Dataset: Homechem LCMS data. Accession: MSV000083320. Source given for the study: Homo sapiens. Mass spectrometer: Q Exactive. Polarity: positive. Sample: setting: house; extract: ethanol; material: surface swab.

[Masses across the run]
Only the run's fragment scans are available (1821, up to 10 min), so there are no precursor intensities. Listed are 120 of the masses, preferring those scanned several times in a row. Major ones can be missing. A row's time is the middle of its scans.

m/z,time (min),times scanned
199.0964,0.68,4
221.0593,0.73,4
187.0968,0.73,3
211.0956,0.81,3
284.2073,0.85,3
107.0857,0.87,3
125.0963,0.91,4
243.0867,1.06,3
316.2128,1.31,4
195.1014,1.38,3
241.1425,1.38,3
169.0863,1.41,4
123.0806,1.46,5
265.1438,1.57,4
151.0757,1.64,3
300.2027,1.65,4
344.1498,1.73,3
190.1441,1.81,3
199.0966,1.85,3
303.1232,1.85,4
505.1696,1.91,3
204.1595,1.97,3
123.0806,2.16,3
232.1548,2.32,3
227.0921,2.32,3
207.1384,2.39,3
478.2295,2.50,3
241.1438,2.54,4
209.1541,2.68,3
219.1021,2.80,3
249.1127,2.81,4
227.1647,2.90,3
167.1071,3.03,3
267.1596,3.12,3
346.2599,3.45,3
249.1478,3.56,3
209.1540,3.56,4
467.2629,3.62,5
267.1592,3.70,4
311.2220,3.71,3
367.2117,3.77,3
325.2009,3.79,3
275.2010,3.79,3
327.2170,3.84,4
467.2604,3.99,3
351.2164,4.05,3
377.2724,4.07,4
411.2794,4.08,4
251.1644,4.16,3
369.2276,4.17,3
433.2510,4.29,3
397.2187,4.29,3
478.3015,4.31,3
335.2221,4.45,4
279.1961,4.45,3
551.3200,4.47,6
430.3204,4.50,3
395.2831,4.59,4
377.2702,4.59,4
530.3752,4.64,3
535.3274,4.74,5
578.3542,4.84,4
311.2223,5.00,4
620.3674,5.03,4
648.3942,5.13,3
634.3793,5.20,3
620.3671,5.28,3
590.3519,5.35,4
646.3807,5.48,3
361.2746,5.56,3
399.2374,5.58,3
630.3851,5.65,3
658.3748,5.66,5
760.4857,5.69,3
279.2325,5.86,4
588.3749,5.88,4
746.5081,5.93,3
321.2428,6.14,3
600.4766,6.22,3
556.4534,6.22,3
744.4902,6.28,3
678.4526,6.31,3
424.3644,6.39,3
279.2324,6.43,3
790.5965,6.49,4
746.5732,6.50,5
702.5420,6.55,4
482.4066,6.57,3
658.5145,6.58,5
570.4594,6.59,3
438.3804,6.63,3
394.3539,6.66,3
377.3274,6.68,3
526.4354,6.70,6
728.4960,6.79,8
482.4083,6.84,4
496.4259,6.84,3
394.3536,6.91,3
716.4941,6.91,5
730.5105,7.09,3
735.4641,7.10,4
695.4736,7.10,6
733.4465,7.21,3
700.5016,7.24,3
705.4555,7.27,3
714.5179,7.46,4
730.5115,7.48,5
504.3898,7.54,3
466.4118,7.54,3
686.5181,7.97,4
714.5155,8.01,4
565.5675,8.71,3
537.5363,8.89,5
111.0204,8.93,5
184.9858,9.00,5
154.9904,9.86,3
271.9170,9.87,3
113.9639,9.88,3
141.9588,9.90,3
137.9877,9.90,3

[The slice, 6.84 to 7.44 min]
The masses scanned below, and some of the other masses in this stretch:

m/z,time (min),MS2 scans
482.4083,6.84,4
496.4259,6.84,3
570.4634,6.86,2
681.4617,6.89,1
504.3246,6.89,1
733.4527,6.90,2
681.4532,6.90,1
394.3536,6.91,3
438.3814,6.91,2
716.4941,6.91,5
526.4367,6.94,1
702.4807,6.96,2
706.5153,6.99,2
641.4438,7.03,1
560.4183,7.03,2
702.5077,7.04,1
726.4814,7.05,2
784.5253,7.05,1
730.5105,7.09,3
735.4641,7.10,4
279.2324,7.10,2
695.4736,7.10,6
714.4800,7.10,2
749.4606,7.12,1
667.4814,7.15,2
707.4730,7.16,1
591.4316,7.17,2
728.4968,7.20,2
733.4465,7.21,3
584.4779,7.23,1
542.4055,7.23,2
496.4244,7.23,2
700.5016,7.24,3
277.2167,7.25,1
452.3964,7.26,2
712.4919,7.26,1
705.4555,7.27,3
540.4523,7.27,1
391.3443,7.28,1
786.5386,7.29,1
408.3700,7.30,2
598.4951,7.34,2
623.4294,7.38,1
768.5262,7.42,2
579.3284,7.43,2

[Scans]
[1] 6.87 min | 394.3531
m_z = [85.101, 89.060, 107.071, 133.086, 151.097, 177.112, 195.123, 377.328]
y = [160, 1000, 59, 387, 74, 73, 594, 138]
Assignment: Likely formula C21H44O5 ([M+NH4]+, ion C21H48NO5+).
Possible structures for C21H44O5 [M+NH4]+ (probability): 2-[2-[2-(2-tridecoxyethoxy)ethoxy]ethoxy]ethanol, CCCCCCCCCCCCCOCCOCCOCCOCCO (13%); 2-[2-[2-(2-tridecan-7-yloxyethoxy)ethoxy]ethoxy]ethanol, CCCCCCC(CCCCCC)OCCOCCOCCOCCO (6%); CCCCCCCCCCCC(C)OCCOCCOCCOCCO (in silico) (4%); none of these (77%)
Peak formulas, by exact mass: m/z 85.101 C6H13+; m/z 107.071 C4H11O3+; m/z 151.097 C6H15O4+; m/z 195.123 C8H19O5+; m/z 377.328 C21H45O5+ loss of NH3

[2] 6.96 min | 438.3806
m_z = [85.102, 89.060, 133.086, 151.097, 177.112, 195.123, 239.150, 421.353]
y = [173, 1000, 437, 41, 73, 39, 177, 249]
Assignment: Likely formula C23H48O6 ([M+NH4]+, ion C23H52NO6+). Class: Organooxygen compounds.
Peak formulas, by exact mass: m/z 85.102 C6H13+; m/z 151.097 C6H15O4+; m/z 239.150 C10H23O6+; m/z 421.353 C23H49O6+ loss of NH3

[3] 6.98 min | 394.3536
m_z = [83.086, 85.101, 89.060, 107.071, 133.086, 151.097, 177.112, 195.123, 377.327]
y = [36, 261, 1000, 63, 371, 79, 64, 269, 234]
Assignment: Likely formula C21H44O5 ([M+NH4]+, ion C21H48NO5+). Class: Organooxygen compounds.
Possible structures for C21H44O5 [M+NH4]+ (probability): 2-[2-[2-(2-tridecoxyethoxy)ethoxy]ethoxy]ethanol, CCCCCCCCCCCCCOCCOCCOCCOCCO (39%); 2-[2-[2-[2-(11-methyldodecoxy)ethoxy]ethoxy]ethoxy]ethanol, CC(C)CCCCCCCCCCOCCOCCOCCOCCO (11%); CCCCCCCCCC(C)CCOCCOCCOCCOCCO (in silico) (3%); none of these (47%)
Peak formulas, by exact mass: m/z 85.101 C6H13+; m/z 107.071 C4H11O3+; m/z 151.097 C6H15O4+; m/z 195.123 C8H19O5+; m/z 377.327 C21H45O5+ loss of NH3

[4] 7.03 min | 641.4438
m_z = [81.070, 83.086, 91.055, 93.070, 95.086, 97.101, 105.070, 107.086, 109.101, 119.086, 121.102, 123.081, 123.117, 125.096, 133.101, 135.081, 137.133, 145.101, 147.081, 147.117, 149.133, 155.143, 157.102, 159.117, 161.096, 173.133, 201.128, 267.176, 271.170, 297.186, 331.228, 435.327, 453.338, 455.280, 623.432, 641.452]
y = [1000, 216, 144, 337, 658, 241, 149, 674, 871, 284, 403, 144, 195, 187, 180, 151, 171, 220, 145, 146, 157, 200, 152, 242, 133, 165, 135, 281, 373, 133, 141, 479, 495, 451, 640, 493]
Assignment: Ion formula C39H61O7+; adduct and structure open.
Peak formulas, by exact mass: m/z 81.070 C6H9+; m/z 83.086 C6H11+; m/z 91.055 C7H7+; m/z 93.070 C7H9+; m/z 95.086 C7H11+; m/z 97.101 C7H13+; m/z 105.070 C8H9+; m/z 107.086 C8H11+; m/z 109.101 C8H13+; m/z 119.086 C9H11+; m/z 123.117 C9H15+; m/z 137.133 C10H17+; m/z 145.101 C11H13+; m/z 147.081 C10H11O+; m/z 147.117 C11H15+; m/z 149.133 C11H17+; m/z 155.143 C10H19O+; m/z 157.102 C12H13+; m/z 159.117 C12H15+; m/z 161.096 C11H13O+; m/z 173.133 C13H17+; m/z 201.128 C14H17O+; m/z 271.170 C18H23O2+; m/z 297.186 C20H25O2+; m/z 331.228 C21H31O3+; m/z 435.327 C30H43O2+; m/z 453.338 C30H45O3+; m/z 455.280 C28H39O5+; m/z 623.432 C39H59O6+ loss of H2O

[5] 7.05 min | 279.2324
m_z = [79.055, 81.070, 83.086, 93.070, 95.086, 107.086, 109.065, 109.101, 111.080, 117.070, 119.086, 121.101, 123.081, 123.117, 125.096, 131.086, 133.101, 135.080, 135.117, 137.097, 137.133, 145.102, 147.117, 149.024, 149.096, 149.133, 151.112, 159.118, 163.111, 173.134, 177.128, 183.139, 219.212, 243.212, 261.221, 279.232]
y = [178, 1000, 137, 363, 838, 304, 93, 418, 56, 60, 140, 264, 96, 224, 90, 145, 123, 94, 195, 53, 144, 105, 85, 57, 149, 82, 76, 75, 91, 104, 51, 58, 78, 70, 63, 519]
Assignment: Ion formula C18H31O2+; adduct and structure open. Class: Fatty Acyls.
Peak formulas, by exact mass: m/z 79.055 C6H7+; m/z 81.070 C6H9+; m/z 83.086 C6H11+; m/z 93.070 C7H9+; m/z 95.086 C7H11+; m/z 107.086 C8H11+; m/z 109.065 C7H9O+; m/z 109.101 C8H13+; m/z 111.080 C7H11O+; m/z 117.070 C9H9+; m/z 119.086 C9H11+; m/z 123.117 C9H15+; m/z 131.086 C10H11+; m/z 135.117 C10H15+; m/z 137.097 C9H13O+; m/z 137.133 C10H17+; m/z 145.102 C11H13+; m/z 147.117 C11H15+; m/z 149.096 C10H13O+; m/z 149.133 C11H17+; m/z 151.112 C10H15O+; m/z 163.111 C11H15O+; m/z 177.128 C12H17O+; m/z 183.139 C11H19O2+ loss of C7H12; m/z 219.212 C16H27+ loss of C2H4O2; m/z 243.212 C18H27+ loss of 2 H2O; m/z 261.221 C18H29O+ loss of H2O; m/z 279.232 precursor

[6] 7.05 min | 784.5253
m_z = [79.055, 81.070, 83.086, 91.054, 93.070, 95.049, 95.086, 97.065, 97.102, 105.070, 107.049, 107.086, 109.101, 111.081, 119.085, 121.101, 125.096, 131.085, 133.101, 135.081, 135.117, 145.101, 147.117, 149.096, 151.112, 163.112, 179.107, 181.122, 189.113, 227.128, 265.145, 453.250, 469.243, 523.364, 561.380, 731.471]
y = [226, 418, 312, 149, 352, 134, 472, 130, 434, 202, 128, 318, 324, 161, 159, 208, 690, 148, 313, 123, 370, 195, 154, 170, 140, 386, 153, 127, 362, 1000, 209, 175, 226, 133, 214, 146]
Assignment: Likely formula C42H70O12 ([M+NH4]+, ion C42H74NO12+).
Peak formulas, by exact mass: m/z 79.055 C6H7+; m/z 81.070 C6H9+; m/z 83.086 C6H11+; m/z 91.054 C7H7+; m/z 93.070 C7H9+; m/z 95.049 C6H7O+; m/z 95.086 C7H11+; m/z 97.065 C6H9O+; m/z 97.102 C7H13+; m/z 105.070 C8H9+; m/z 107.049 C7H7O+; m/z 107.086 C8H11+; m/z 109.101 C8H13+; m/z 111.081 C7H11O+; m/z 119.085 C9H11+; m/z 131.085 C10H11+; m/z 135.117 C10H15+; m/z 145.101 C11H13+; m/z 147.117 C11H15+; m/z 149.096 C10H13O+; m/z 151.112 C10H15O+; m/z 163.112 C11H15O+; m/z 179.107 C11H15O2+; m/z 181.122 C11H17O2+; m/z 189.113 C9H17O4+; m/z 227.128 C12H19O4+; m/z 265.145 C15H21O4+; m/z 453.250 C24H37O8+; m/z 469.243 C24H37O9+; m/z 523.364 C30H51O7+; m/z 561.380 C33H53O7+; m/z 731.471 C42H67O10+ loss of 2 H2O + NH3

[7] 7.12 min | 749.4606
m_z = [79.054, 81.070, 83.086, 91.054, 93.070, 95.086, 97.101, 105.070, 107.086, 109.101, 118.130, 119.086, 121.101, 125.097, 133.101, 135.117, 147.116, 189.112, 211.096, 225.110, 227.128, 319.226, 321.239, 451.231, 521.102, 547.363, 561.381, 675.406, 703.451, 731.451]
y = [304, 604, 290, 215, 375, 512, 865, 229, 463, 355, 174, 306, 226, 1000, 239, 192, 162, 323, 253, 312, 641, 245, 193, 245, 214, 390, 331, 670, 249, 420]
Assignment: Losses from the precursor: H2O to 731.451. Ranked ion formulas (unconfirmed): C43H66NaO9+, score 0.60. Top candidate: [M+Na]+ of C43H66O9. Assuming C43H66NaO9+: fragment formulas: 731.451 C43H64NaO8+, 561.381 C33H53O7+, 451.231 C22H36NaO8+, 321.239 C18H34NaO3+, 319.226 C18H32NaO3+, 227.128 C12H19O4+, 225.110 C10H18NaO4+, 211.096 C11H15O4+, 189.112 C9H17O4+, 135.117 C10H15+, 119.086 C9H11+, 109.101 C8H13+, 107.086 C8H11+, 105.070 C8H9+, 97.101 C7H13+, 95.086 C7H11+, 93.070 C7H9+, 91.054 C7H7+, 83.086 C6H11+, 81.070 C6H9+, 79.054 C6H7+.

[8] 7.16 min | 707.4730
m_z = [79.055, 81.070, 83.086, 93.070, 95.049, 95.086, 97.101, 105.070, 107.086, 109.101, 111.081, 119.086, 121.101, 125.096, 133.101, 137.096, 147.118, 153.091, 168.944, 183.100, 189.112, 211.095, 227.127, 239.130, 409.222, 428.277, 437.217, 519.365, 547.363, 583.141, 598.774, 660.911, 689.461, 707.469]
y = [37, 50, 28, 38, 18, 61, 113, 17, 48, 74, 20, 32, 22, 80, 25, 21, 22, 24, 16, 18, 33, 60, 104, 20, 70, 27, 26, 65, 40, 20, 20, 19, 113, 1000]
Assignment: Losses from the precursor: H2O to 689.461. Low-mass fragments fit 137.096 C9H13O+, 119.086 C9H11+, 111.081 C7H11O+, 109.101 C8H13+, 107.086 C8H11+, 105.070 C8H9+, 97.101 C7H13+, 95.086 C7H11+, 95.049 C6H7O+, 93.070 C7H9+, 83.086 C6H11+, 81.070 C6H9+, 79.055 C6H7+.

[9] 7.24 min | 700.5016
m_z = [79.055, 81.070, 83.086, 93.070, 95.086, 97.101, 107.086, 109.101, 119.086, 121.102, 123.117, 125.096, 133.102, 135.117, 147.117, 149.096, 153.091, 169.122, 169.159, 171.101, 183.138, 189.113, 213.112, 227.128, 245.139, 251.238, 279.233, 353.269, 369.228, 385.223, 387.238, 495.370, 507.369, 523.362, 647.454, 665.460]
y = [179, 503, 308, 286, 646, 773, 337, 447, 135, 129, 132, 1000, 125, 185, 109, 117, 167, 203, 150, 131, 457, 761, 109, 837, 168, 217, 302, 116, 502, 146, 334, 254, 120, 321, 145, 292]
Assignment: Tentative composition C38H70NO10+.
Peak formulas, by exact mass: m/z 79.055 C6H7+; m/z 81.070 C6H9+; m/z 83.086 C6H11+; m/z 93.070 C7H9+; m/z 95.086 C7H11+; m/z 97.101 C7H13+; m/z 107.086 C8H11+; m/z 109.101 C8H13+; m/z 119.086 C9H11+; m/z 123.117 C9H15+; m/z 135.117 C10H15+; m/z 147.117 C11H15+; m/z 149.096 C10H13O+; m/z 153.091 C9H13O2+; m/z 169.122 C10H17O2+; m/z 169.159 C11H21O+; m/z 171.101 C9H15O3+; m/z 183.138 C11H19O2+; m/z 189.113 C9H17O4+; m/z 213.112 C11H17O4+; m/z 227.128 C12H19O4+; m/z 245.139 C12H21O5+; m/z 251.238 C17H31O+; m/z 279.233 C18H31O2+; m/z 353.269 C21H37O4+; m/z 369.228 C20H33O6+; m/z 385.223 C20H33O7+; m/z 387.238 C20H35O7+; m/z 495.370 C29H51O6+; m/z 507.369 C30H51O6+; m/z 523.362 C30H51O7+; m/z 647.454 C38H63O8+ loss of 2 H2O + NH3

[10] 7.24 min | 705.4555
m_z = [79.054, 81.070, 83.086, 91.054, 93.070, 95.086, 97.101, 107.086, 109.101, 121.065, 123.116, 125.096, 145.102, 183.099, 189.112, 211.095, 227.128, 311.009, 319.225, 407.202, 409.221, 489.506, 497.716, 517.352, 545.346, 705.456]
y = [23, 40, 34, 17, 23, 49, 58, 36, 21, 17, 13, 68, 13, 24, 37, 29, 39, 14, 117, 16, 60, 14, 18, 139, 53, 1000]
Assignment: Tentative composition C38H66NaO10+.
Peak formulas, by exact mass: m/z 79.054 C6H7+; m/z 81.070 C6H9+; m/z 83.086 C6H11+; m/z 91.054 C7H7+; m/z 93.070 C7H9+; m/z 95.086 C7H11+; m/z 97.101 C7H13+; m/z 107.086 C8H11+; m/z 109.101 C8H13+; m/z 121.065 C8H9O+; m/z 123.116 C9H15+; m/z 145.102 C11H13+; m/z 183.099 C8H16NaO3+; m/z 189.112 C9H17O4+; m/z 211.095 C9H16NaO4+; m/z 227.128 C12H19O4+; m/z 319.225 C18H32NaO3+; m/z 409.221 C20H34NaO7+; m/z 489.506 C34H65O+; m/z 545.346 C30H50NaO7+; m/z 705.456 precursor

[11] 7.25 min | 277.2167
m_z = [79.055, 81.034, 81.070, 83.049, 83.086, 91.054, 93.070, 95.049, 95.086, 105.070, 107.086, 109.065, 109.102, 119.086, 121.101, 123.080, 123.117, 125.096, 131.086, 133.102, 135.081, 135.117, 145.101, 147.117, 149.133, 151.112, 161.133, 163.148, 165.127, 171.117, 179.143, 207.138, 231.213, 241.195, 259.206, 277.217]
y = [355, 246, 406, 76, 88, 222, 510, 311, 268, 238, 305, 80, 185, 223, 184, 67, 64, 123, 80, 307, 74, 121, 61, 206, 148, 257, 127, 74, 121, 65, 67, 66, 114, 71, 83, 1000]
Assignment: Ion formula C18H29O2+; adduct and structure open.
Peak formulas, by exact mass: m/z 79.055 C6H7+; m/z 81.034 C5H5O+; m/z 81.070 C6H9+; m/z 83.049 C5H7O+; m/z 83.086 C6H11+; m/z 91.054 C7H7+; m/z 93.070 C7H9+; m/z 95.049 C6H7O+; m/z 95.086 C7H11+; m/z 105.070 C8H9+; m/z 107.086 C8H11+; m/z 109.065 C7H9O+; m/z 109.102 C8H13+; m/z 119.086 C9H11+; m/z 123.117 C9H15+; m/z 131.086 C10H11+; m/z 135.117 C10H15+; m/z 145.101 C11H13+; m/z 147.117 C11H15+; m/z 149.133 C11H17+; m/z 151.112 C10H15O+; m/z 161.133 C12H17+; m/z 163.148 C12H19+; m/z 165.127 C11H17O+; m/z 179.143 C12H19O+ loss of C6H10O; m/z 207.138 C13H19O2+ loss of C5H10; m/z 241.195 C18H25+ loss of 2 H2O; m/z 259.206 C18H27O+ loss of H2O; m/z 277.217 precursor

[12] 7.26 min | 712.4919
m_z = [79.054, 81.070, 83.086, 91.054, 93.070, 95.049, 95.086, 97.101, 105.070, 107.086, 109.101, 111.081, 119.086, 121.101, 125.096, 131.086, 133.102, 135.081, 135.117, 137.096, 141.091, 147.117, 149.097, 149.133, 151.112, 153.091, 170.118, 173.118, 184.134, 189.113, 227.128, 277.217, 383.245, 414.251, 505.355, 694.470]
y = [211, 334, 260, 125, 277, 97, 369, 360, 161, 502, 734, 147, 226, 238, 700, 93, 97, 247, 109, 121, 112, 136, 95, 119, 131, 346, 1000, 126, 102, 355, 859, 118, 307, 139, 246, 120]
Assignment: Tentative composition C39H71NO8P+. Class: Glycerophospholipids.
Peak formulas, by exact mass: m/z 79.054 C6H7+; m/z 81.070 C6H9+; m/z 83.086 C6H11+; m/z 91.054 C7H7+; m/z 93.070 C7H9+; m/z 95.049 C6H7O+; m/z 95.086 C7H11+; m/z 97.101 C7H13+; m/z 105.070 C8H9+; m/z 107.086 C8H11+; m/z 109.101 C8H13+; m/z 111.081 C7H11O+; m/z 119.086 C9H11+; m/z 131.086 C10H11+; m/z 135.117 C10H15+; m/z 137.096 C9H13O+; m/z 141.091 C8H13O2+; m/z 147.117 C11H15+; m/z 149.097 C10H13O+; m/z 149.133 C11H17+; m/z 151.112 C10H15O+; m/z 153.091 C9H13O2+; m/z 170.118 C9H16NO2+; m/z 173.118 C9H17O3+; m/z 184.134 C10H18NO2+; m/z 189.113 C9H17O4+; m/z 227.128 C12H19O4+; m/z 277.217 C18H29O2+

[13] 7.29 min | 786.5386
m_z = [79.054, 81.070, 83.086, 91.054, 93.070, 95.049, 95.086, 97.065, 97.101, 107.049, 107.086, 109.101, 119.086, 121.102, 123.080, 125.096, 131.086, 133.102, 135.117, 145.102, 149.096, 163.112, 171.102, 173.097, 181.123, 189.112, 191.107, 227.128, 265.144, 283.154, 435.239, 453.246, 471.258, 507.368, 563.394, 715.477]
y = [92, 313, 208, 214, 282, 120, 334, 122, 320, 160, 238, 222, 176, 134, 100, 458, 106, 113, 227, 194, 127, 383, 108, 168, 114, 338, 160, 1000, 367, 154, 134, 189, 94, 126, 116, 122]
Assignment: Low-mass fragments fit 149.096 C10H13O+, 145.102 C11H13+, 135.117 C10H15+, 131.086 C10H11+, 119.086 C9H11+, 109.101 C8H13+, 107.086 C8H11+, 107.049 C7H7O+, 97.101 C7H13+, 97.065 C6H9O+, 95.086 C7H11+, 95.049 C6H7O+, 93.070 C7H9+, 91.054 C7H7+, 83.086 C6H11+, 81.070 C6H9+, 79.054 C6H7+.

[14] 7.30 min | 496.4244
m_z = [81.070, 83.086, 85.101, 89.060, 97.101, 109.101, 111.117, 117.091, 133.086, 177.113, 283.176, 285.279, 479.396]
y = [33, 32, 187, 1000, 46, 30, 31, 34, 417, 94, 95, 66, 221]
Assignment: Low-mass fragments fit 89.060 C4H9O2+, 85.101 C6H13+.

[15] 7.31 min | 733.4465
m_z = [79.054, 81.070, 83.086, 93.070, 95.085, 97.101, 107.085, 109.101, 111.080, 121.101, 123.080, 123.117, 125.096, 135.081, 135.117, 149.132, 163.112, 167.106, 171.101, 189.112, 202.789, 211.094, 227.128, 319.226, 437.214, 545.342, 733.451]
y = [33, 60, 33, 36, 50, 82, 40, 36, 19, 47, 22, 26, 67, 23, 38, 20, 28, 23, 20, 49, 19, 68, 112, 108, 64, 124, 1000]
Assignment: Low-mass fragments fit 163.112 C11H15O+, 135.117 C10H15+, 123.117 C9H15+, 109.101 C8H13+, 107.085 C8H11+, 97.101 C7H13+, 95.085 C7H11+, 93.070 C7H9+, 83.086 C6H11+, 81.070 C6H9+, 79.054 C6H7+.

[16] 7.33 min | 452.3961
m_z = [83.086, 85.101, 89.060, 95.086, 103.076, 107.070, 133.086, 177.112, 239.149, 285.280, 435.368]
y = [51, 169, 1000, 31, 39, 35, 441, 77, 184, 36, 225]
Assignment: Tentatively CCCCCCCCCCCCCCOCCOCCOCCOCCOCCO or a related isomer (C24H50O6, [M+NH4]+). Class: Organooxygen compounds.
Peak formulas, by exact mass: m/z 83.086 C6H11+; m/z 85.101 C6H13+; m/z 239.149 C10H23O6+; m/z 435.368 C24H51O6+ loss of NH3

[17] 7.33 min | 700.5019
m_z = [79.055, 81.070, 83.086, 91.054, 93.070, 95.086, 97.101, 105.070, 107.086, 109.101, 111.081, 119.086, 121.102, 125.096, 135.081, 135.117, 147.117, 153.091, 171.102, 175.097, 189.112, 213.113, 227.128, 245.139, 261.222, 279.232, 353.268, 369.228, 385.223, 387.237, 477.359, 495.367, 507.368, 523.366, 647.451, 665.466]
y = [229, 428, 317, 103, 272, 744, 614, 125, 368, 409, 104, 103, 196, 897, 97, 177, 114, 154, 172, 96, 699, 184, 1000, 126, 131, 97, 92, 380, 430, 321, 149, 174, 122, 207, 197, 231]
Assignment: Tentative composition C38H70NO10+.
Peak formulas, by exact mass: m/z 79.055 C6H7+; m/z 81.070 C6H9+; m/z 83.086 C6H11+; m/z 91.054 C7H7+; m/z 93.070 C7H9+; m/z 95.086 C7H11+; m/z 97.101 C7H13+; m/z 105.070 C8H9+; m/z 107.086 C8H11+; m/z 109.101 C8H13+; m/z 111.081 C7H11O+; m/z 119.086 C9H11+; m/z 135.117 C10H15+; m/z 147.117 C11H15+; m/z 153.091 C9H13O2+; m/z 171.102 C9H15O3+; m/z 175.097 C8H15O4+; m/z 189.112 C9H17O4+; m/z 213.113 C11H17O4+; m/z 227.128 C12H19O4+; m/z 245.139 C12H21O5+; m/z 261.222 C18H29O+; m/z 279.232 C18H31O2+; m/z 353.268 C21H37O4+; m/z 369.228 C20H33O6+; m/z 385.223 C20H33O7+; m/z 387.237 C20H35O7+; m/z 477.359 C29H49O5+; m/z 495.367 C29H51O6+; m/z 507.368 C30H51O6+; m/z 523.366 C30H51O7+; m/z 647.451 C38H63O8+ loss of 2 H2O + NH3

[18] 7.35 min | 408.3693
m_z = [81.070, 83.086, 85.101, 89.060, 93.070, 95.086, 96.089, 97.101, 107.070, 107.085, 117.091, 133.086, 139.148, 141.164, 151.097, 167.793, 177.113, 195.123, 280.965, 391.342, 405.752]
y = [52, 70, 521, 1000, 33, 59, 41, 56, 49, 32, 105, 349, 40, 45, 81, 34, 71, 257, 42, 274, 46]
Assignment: Tentatively 2-[2-[2-(2-tetradecoxyethoxy)ethoxy]ethoxy]ethanol, CCCCCCCCCCCCCCOCCOCCOCCOCCO or a related isomer (C22H46O5, [M+NH4]+). Class: Organooxygen compounds.
Peak formulas, by exact mass: m/z 81.070 C6H9+; m/z 83.086 C6H11+; m/z 85.101 C6H13+; m/z 95.086 C7H11+; m/z 97.101 C7H13+; m/z 107.070 C4H11O3+; m/z 117.091 C6H13O2+; m/z 141.164 C10H21+; m/z 151.097 C6H15O4+; m/z 195.123 C8H19O5+; m/z 391.342 C22H47O5+ loss of NH3

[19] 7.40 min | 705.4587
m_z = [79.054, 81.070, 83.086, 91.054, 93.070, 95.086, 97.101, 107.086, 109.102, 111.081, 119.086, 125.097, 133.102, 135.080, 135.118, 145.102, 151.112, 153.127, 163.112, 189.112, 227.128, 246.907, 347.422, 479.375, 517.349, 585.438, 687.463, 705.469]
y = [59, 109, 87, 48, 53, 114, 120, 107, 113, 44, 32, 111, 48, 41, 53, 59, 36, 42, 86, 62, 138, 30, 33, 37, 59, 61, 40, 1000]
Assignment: Ranked ion formulas (unconfirmed): C40H65O10+, score 0.79. Top candidate: [M+H]+ of C40H64O10. Assuming C40H65O10+: assigned product ions: 585.438 C33H61O8+, 479.375 C29H51O5+, 227.128 C12H19O4+, 189.112 C9H17O4+, 163.112 C11H15O+, 153.127 C10H17O+, 151.112 C10H15O+, 145.102 C11H13+, 135.118 C10H15+, 119.086 C9H11+, 111.081 C7H11O+, 109.102 C8H13+, 107.086 C8H11+, 97.101 C7H13+, 95.086 C7H11+, 93.070 C7H9+, 91.054 C7H7+, 83.086 C6H11+, 81.070 C6H9+, 79.054 C6H7+.

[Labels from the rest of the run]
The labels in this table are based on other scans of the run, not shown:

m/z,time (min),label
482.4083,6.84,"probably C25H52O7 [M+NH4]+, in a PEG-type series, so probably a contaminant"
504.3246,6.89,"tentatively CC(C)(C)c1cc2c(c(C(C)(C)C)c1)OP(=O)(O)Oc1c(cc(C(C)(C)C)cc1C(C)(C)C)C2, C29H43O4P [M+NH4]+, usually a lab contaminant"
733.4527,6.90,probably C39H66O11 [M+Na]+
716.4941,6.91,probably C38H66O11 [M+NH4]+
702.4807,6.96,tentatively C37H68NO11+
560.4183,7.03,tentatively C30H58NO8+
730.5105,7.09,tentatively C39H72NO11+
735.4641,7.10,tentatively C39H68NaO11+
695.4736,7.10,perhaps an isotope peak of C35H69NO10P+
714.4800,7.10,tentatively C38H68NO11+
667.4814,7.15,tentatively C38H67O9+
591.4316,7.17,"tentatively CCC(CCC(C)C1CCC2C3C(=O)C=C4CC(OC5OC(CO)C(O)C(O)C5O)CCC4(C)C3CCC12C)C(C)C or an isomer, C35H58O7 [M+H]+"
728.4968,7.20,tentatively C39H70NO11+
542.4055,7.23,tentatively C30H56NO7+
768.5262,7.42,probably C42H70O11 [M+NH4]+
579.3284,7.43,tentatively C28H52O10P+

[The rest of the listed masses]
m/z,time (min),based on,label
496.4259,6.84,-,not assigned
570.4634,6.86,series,"probably a PEG-type polymer or detergent, one of a series with steps of C2H4O"
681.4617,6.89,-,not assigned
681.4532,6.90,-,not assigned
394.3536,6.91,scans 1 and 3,"probably C21H44O5 [M+NH4]+, in a PEG-type series, so probably a contaminant"
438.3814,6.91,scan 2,"probably C23H48O6 [M+NH4]+, in a PEG-type series, so probably a contaminant"
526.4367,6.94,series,"probably a PEG-type polymer or detergent, one of a series with steps of C2H4O"
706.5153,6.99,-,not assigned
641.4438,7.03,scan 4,C39H61O7+
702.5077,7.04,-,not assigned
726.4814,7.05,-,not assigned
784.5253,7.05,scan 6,probably C42H70O12 [M+NH4]+
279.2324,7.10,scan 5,C18H31O2+
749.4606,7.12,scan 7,not assigned
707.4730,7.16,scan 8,not assigned
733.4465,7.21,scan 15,not assigned
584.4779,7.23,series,"probably a PEG-type polymer or detergent, one of a series with steps of C2H4O"
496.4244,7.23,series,"probably a PEG-type polymer or detergent, one of a series with steps of C2H4O"
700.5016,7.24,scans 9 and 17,tentatively C38H70NO10+
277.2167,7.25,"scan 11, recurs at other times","C18H29O2+ (perhaps background, or a peak's tail)"
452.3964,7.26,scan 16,"tentatively CCCCCCCCCCCCCCOCCOCCOCCOCCOCCO or an isomer, C24H50O6 [M+NH4]+, usually a lab contaminant"
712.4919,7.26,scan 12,tentatively C39H71NO8P+
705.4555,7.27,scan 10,tentatively C38H66NaO10+
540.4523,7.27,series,"probably a PEG-type polymer or detergent, one of a series with steps of C2H4O"
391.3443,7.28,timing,"probably [M+H]+ of the molecule that gives 408.3700 (C22H46O5), usually a lab contaminant"
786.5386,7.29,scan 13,not assigned
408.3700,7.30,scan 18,"tentatively 2-[2-[2-(2-tetradecoxyethoxy)ethoxy]ethoxy]ethanol or an isomer, C22H46O5 [M+NH4]+, usually a lab contaminant"
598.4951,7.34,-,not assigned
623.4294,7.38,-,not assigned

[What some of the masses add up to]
- At 7.30 min, 2 masses probably come from one molecule, tentatively 2-[2-[2-(2-tetradecoxyethoxy)ethoxy]ethoxy]ethanol or an isomer (C22H46O5), usually a lab contaminant: 408.3700 [M+NH4]+ and 391.3443 [M+H]+.